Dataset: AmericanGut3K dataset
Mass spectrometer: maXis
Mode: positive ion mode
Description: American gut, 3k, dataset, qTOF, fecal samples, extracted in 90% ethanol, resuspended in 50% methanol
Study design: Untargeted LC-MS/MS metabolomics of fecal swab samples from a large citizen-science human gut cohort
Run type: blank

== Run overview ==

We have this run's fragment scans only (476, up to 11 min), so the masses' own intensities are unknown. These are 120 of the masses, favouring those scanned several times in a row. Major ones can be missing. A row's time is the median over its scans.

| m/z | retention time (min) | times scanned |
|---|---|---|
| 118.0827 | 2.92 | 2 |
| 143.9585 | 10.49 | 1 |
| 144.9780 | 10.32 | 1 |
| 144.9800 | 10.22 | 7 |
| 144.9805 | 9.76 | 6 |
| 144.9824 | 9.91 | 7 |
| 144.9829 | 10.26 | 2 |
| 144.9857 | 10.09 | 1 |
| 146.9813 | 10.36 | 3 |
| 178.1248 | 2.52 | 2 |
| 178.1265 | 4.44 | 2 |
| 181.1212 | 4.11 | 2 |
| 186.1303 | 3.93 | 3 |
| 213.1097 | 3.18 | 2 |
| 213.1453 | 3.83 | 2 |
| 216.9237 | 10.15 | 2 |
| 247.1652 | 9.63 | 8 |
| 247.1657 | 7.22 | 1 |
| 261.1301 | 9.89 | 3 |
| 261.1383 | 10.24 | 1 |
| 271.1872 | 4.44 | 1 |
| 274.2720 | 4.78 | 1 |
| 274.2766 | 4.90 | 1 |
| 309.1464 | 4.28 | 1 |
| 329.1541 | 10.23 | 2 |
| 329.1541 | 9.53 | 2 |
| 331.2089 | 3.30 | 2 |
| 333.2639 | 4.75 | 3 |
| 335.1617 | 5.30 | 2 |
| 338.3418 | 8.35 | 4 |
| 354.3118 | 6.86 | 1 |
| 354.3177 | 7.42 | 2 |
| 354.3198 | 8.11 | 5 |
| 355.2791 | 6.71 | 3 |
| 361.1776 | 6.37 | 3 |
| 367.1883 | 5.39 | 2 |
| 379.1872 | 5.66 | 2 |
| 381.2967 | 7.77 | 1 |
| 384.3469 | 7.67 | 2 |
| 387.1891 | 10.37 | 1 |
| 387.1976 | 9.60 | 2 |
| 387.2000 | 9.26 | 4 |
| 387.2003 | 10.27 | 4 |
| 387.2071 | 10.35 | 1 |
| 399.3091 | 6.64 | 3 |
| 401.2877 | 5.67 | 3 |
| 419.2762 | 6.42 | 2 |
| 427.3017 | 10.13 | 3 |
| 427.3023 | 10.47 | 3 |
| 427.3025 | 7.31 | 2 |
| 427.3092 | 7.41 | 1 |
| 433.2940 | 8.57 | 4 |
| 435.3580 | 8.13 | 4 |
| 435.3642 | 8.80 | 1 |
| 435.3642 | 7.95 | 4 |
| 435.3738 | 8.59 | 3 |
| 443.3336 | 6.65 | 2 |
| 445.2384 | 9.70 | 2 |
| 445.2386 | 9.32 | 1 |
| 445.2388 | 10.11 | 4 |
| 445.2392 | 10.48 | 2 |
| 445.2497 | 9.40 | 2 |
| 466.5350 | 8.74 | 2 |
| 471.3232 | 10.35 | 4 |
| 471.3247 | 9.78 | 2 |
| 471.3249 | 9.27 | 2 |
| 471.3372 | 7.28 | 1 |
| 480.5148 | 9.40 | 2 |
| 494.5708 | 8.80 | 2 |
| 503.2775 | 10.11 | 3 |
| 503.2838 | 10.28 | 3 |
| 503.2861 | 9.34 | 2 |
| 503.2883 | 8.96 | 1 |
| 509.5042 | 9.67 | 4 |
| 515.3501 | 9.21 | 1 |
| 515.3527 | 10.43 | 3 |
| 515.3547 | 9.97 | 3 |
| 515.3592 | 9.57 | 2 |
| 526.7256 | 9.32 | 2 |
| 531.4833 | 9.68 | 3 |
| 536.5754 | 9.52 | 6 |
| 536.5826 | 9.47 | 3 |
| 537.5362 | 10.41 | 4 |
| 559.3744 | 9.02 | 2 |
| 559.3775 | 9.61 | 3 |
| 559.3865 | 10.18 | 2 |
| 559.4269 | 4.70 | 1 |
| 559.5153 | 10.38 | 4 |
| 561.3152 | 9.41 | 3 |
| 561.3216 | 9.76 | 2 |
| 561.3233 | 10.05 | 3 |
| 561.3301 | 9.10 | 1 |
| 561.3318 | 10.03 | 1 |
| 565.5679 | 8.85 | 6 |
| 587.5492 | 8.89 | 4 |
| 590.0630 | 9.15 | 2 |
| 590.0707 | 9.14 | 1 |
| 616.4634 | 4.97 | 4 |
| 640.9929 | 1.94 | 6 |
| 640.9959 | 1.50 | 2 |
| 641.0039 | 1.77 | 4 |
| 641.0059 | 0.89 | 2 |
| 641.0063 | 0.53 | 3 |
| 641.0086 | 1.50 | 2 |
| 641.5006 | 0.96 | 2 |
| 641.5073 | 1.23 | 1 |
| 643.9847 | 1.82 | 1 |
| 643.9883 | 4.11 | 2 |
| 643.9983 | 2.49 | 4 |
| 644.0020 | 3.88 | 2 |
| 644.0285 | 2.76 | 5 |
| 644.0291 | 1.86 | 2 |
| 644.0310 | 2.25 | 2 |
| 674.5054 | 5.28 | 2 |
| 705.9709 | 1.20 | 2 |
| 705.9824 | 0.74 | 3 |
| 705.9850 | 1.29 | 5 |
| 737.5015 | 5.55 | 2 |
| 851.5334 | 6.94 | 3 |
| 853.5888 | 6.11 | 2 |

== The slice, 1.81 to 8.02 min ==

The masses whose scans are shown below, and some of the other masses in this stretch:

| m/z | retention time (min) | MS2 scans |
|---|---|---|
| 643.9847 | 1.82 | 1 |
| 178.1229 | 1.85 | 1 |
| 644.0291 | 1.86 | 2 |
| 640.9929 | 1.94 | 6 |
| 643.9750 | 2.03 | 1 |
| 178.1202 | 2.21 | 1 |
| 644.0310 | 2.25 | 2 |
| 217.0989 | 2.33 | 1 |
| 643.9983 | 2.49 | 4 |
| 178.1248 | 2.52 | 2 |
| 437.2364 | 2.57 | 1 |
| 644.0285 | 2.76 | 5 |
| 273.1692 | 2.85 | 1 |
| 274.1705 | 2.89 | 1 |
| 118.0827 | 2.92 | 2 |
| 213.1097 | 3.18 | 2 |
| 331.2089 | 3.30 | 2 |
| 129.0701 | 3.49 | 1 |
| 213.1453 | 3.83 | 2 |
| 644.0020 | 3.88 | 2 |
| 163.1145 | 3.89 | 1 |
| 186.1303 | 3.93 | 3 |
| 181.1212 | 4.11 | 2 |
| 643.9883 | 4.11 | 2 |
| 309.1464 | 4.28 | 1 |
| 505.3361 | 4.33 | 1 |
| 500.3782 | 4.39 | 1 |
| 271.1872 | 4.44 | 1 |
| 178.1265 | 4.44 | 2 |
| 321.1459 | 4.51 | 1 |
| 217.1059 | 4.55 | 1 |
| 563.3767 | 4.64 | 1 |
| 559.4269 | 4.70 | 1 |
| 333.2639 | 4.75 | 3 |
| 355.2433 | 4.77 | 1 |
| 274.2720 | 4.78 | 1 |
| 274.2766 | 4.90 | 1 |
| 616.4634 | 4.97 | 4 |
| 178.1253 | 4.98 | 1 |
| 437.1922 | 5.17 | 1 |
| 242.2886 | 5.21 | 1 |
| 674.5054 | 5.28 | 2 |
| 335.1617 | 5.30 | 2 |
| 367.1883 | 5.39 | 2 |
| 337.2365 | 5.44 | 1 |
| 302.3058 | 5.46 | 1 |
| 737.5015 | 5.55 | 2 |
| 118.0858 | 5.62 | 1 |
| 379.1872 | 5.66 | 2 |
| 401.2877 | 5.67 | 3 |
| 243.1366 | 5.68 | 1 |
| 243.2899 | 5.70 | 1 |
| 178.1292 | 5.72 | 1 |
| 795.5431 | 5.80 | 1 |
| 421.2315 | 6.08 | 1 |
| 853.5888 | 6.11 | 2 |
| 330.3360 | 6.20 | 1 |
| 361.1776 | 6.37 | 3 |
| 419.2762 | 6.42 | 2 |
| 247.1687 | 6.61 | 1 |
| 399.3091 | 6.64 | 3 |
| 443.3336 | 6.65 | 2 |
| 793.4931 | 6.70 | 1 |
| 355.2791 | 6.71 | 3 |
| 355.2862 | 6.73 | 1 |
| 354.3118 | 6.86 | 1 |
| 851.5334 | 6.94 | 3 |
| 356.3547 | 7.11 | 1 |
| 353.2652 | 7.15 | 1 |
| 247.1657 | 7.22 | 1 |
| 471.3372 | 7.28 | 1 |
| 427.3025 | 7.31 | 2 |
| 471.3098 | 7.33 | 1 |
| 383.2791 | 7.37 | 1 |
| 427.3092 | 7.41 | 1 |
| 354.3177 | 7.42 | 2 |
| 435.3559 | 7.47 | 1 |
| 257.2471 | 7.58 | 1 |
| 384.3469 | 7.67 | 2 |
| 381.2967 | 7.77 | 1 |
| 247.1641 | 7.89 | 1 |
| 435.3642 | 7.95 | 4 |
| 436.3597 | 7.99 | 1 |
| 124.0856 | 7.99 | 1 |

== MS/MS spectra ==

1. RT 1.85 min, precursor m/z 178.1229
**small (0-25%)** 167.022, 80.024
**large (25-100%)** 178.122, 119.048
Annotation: Composition C11H16NO+; not identified further. This scan alone may not settle the call.

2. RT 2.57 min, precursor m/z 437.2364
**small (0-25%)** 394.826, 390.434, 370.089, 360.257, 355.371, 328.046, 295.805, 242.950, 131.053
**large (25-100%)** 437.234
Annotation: Tentative composition C18H38NaO10+. This ion alone may not settle the call.

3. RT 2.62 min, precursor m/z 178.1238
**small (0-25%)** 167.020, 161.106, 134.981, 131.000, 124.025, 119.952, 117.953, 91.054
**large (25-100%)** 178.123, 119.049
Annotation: Composition C11H16NO+; not identified further. This scan alone may not settle the call.

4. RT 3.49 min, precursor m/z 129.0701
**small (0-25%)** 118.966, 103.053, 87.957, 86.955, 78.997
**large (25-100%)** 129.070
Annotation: Tentative composition C10H9+.

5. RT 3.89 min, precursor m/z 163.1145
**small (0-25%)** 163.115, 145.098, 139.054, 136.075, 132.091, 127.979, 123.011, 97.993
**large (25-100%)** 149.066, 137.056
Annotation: Tentative composition C8H19OS+. This scan alone may not settle the call. Much of the strong signal is not assigned to this ion.

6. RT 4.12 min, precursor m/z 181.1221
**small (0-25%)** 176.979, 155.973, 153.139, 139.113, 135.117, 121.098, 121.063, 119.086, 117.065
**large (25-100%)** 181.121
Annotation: Likely formula C11H16O2 ([M+H]+, ion C11H17O2+).

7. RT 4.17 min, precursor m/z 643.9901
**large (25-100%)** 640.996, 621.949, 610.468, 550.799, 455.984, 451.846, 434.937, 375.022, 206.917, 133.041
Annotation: Unassigned.

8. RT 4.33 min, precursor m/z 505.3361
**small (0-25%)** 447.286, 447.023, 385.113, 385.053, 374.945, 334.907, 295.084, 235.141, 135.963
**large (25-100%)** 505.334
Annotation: Tentative composition C26H49O9+. This scan alone may not settle the call.

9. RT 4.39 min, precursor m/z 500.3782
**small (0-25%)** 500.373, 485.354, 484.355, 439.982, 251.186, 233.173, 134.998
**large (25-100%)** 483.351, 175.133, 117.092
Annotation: Likely PPG (8), CC(O)COC(C)COC(C)COC(C)COC(C)COC(C)COC(C)COC(C)CO or a close isomer (C24H50O9, [M+NH4]+). Class: Organooxygen compounds. This scan alone may not settle the call.
Ranked candidates for C24H50O9 [M+NH4]+:
  PPG (8), CC(O)COC(C)COC(C)COC(C)COC(C)COC(C)COC(C)COC(C)CO: 41%
  CC(O)COC(C)COC(C)COC(C)COCC(C)OCC(C)OCC(C)OCC(C)O: 7%
  OCCCOCCCOCCCOCCCOCCCOCCCOCCCOCCCO: 3%
  something else: 49%
Annotated peaks:
  m/z 117.092 C6H13O2+
  m/z 175.133 C9H19O3+
  m/z 251.186 C12H27O5+
  m/z 483.351 C24H51O9+ loss of NH3
  m/z 500.373 C24H54NO9+ (precursor)

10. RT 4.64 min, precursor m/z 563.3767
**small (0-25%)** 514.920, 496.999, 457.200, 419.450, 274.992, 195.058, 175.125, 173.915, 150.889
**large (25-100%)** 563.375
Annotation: Composition C27H56NaO10+; not identified further. This ion alone may not settle the call.

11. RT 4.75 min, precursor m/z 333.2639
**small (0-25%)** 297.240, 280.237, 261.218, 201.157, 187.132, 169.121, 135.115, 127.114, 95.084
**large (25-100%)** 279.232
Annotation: Composition C18H37O5+; not identified further. This scan alone may not settle the call.
Ranked candidates for C18H36O5 [M+H]+:
  Isophloionolic acid, O=C(O)CCCCCCCC(O)C(O)CCCCCCCCO: 11%
  9,10,12-trihydroxyoctadecanoic acid, CCCCCCC(O)CC(O)C(O)CCCCCCCC(=O)O: 4%
  9,10,13-trihydroxystearic acid, CCCCCC(O)CCC(O)C(O)CCCCCCCC(=O)O: 3%
  something else: 82%
Annotated peaks:
  m/z 169.121 C10H17O2+
  m/z 187.132 C10H19O3+ loss of C8H18O2
  m/z 279.232 C18H31O2+ loss of 3 H2O
  m/z 297.240 C18H33O3+ loss of 2 H2O

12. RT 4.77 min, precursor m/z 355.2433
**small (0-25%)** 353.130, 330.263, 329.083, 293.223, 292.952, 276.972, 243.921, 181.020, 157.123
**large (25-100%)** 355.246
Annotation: Tentative composition C18H36NaO5+. This ion alone may not settle the call.

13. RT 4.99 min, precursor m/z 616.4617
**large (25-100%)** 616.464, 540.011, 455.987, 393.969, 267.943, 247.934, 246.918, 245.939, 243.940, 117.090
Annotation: Tentative composition C30H66NO11+. This scan alone may not settle the call. Much of the strong signal is not assigned to this ion.

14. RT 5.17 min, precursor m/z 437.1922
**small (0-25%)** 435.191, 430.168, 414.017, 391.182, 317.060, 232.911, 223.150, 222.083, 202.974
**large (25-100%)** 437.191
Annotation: Tentative composition C24H30NaO6+. This scan alone may not settle the call.

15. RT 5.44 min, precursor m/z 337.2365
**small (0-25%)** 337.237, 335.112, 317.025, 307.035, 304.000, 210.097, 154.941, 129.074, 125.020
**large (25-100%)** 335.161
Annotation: Tentative composition C20H33O4+. This scan alone may not settle the call. Much of the strong signal is not assigned to this ion.

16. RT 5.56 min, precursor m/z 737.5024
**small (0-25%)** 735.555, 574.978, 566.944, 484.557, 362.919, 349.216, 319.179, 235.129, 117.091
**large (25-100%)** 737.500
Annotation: Composition C36H74NaO13+; not identified further. This ion alone may not settle the call.

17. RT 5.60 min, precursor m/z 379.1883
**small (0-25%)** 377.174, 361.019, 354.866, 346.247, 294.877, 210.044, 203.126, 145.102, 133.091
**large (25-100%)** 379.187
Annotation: Tentative composition C22H28NaO4+. This scan alone may not settle the call.

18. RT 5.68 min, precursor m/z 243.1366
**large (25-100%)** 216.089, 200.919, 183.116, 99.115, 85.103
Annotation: Tentative composition C14H20NaO2+. This scan alone may not settle the call.

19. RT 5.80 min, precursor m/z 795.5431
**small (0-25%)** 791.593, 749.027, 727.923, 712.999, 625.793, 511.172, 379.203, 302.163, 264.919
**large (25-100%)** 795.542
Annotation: Tentative composition C39H80NaO14+. This ion alone may not settle the call.

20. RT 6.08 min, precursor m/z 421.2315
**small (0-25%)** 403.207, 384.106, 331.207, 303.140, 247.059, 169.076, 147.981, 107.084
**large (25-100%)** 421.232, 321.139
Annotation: Tentative composition C18H39NaO7P+.

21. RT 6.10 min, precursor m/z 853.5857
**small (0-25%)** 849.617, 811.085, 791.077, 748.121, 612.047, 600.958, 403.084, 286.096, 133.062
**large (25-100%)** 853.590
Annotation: Tentative composition C42H86NaO15+. This ion alone may not settle the call.

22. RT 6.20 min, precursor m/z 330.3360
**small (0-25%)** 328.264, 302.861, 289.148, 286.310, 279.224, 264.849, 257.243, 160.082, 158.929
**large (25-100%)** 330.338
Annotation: Tentative composition C20H44NO2+.

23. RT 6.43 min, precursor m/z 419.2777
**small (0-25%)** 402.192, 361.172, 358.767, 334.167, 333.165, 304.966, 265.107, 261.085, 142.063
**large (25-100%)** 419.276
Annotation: Tentative composition C25H39O5+. This scan alone may not settle the call.

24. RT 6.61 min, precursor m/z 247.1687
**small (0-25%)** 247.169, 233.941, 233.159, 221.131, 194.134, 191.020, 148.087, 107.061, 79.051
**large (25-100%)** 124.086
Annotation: Tentative composition C16H23O2+. The call may need more than this one scan. Much of the strong signal is not assigned to this ion.

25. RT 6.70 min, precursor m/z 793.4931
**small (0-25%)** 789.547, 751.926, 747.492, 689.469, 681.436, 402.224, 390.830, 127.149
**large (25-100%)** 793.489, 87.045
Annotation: Composition C38H74NaO15+; not identified further. This ion alone may not settle the call.

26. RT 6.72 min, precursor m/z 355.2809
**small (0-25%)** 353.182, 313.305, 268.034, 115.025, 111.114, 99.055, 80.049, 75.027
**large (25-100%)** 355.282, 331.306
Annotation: Tentative composition C19H40NaO4+. This ion alone may not settle the call.

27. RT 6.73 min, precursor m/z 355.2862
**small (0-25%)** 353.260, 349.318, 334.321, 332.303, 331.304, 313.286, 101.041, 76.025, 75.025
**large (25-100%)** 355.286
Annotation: Tentative composition C21H39O4+. This scan alone may not settle the call.

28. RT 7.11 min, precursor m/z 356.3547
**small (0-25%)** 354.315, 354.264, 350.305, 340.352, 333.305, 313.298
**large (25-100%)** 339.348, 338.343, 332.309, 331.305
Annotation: Composition C22H46NO2+; not identified further. This scan alone may not settle the call. Much of the strong signal is not assigned to this ion.

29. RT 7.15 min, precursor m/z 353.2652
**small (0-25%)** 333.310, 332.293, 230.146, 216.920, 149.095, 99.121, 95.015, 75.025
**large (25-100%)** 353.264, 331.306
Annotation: Composition C19H38NaO4+; not identified further. This ion alone may not settle the call. Much of the strong signal is not assigned to this ion.

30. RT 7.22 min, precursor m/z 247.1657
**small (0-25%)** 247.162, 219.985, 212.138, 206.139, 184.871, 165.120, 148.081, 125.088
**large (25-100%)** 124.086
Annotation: Tentative composition C12H19N6+. This scan alone may not settle the call.
Annotated peaks:
  m/z 124.086 C6H10N3+ loss of C6H9N3
  m/z 206.139 C10H16N5+ loss of C2H3N

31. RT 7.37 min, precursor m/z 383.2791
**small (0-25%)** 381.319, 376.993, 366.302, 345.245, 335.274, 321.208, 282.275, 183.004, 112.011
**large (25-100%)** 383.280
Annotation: Tentative composition C22H39O5+. This scan alone may not settle the call.

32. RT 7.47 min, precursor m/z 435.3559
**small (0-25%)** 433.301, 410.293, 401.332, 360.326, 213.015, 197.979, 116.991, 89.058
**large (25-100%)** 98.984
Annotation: Tentatively 2-amino-6-(octadecanoylamino)hexanoic acid, CCCCCCCCCCCCCCCCCC(=O)NCCCCC(N)C(=O)O or a related isomer (C24H48N2O3, [M+Na]+). This scan alone may not settle the call.
Annotated peaks:
  m/z 360.326 C24H42NO+

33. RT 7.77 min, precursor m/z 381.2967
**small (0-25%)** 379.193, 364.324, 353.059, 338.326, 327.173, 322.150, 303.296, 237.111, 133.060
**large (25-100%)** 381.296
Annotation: Tentative composition C21H42NaO4+. This scan alone may not settle the call.

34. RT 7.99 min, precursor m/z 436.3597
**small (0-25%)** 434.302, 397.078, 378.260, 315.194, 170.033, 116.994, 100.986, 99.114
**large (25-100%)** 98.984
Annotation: Tentative composition C24H52O4P+. What was isolated is the M+1 isotope of that ion.

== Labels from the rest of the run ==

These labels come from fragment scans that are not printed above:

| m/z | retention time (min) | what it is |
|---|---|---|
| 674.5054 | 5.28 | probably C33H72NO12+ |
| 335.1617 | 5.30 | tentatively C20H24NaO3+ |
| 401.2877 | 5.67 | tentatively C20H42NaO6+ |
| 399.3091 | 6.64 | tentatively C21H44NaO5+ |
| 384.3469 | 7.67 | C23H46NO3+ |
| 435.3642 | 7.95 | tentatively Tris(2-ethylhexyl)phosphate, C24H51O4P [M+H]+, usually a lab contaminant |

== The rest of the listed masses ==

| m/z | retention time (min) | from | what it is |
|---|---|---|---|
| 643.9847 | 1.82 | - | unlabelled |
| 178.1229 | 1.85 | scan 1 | probably C11H16NO+ |
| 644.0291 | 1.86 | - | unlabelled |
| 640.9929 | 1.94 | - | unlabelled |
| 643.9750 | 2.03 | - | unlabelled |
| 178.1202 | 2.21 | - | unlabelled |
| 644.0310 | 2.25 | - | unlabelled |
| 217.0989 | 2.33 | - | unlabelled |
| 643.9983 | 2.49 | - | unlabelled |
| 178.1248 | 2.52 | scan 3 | probably C11H16NO+ |
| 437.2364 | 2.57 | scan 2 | tentatively C18H38NaO10+ |
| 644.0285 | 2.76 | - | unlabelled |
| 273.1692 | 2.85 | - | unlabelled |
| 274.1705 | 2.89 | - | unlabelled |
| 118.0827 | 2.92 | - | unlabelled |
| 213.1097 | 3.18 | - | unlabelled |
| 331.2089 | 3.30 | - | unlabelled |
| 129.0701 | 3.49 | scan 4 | tentatively C10H9+ |
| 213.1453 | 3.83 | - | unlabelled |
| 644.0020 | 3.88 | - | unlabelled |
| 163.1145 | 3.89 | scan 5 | tentatively C8H19OS+ (the spectrum may be mixed) |
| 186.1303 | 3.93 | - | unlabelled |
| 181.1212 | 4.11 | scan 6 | probably C11H16O2 [M+H]+ |
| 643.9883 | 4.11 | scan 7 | unlabelled |
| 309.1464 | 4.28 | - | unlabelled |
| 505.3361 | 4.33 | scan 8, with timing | tentatively C26H49O9+, though it may just be [M+Na]+ of the molecule that gives 500.3782 (likely PPG (8) or an isomer), usually a lab contaminant |
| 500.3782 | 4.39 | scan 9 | likely PPG (8) or an isomer, C24H50O9 [M+NH4]+, usually a lab contaminant |
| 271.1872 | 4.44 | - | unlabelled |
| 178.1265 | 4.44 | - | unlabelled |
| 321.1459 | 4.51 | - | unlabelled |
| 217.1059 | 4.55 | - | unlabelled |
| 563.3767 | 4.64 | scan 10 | probably C27H56NaO10+ |
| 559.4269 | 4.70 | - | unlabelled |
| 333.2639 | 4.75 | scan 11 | probably C18H37O5+ |
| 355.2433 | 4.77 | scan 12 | tentatively C18H36NaO5+ |
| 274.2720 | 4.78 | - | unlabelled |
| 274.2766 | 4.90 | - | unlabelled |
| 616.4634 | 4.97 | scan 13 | tentatively C30H66NO11+ (the spectrum may be mixed) |
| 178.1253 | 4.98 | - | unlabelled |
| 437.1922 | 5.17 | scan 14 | tentatively C24H30NaO6+ |
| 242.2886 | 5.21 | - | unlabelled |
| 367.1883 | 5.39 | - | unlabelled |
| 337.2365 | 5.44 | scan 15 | tentatively C20H33O4+ (the spectrum may be mixed) |
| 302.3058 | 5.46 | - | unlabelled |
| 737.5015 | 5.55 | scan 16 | probably C36H74NaO13+ |
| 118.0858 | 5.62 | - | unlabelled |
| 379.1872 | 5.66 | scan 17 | tentatively C22H28NaO4+ |
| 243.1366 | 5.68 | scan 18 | tentatively C14H20NaO2+ |
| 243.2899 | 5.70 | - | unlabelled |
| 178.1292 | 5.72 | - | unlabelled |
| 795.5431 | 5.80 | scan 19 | tentatively C39H80NaO14+ |
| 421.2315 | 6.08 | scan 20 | tentatively C18H39NaO7P+ |
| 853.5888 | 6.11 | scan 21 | tentatively C42H86NaO15+ |
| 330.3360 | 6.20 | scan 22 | tentatively C20H44NO2+ |
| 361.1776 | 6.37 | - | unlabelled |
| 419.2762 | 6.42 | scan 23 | tentatively C25H39O5+ |
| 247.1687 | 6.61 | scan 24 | tentatively C16H23O2+ (the spectrum may be mixed) |
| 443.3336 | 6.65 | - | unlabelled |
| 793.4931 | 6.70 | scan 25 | probably C38H74NaO15+ |
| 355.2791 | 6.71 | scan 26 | tentatively C19H40NaO4+ |
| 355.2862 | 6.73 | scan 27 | tentatively C21H39O4+ |
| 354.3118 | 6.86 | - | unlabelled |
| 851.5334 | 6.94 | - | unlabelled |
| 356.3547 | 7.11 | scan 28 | probably C22H46NO2+ (the spectrum may be mixed) |
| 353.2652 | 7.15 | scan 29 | probably C19H38NaO4+ (the spectrum may be mixed) |
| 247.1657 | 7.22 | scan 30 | tentatively C12H19N6+ |
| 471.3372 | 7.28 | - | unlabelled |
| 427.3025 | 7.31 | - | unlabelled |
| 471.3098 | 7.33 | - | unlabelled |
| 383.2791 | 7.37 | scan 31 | tentatively C22H39O5+ |
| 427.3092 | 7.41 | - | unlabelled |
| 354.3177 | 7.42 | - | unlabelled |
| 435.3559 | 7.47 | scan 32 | tentatively 2-amino-6-(octadecanoylamino)hexanoic acid or an isomer, C24H48N2O3 [M+Na]+ |
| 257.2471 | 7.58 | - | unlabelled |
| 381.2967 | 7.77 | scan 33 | tentatively C21H42NaO4+ |
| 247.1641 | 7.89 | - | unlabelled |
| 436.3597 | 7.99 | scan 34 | perhaps an isotope peak of C24H52O4P+ |
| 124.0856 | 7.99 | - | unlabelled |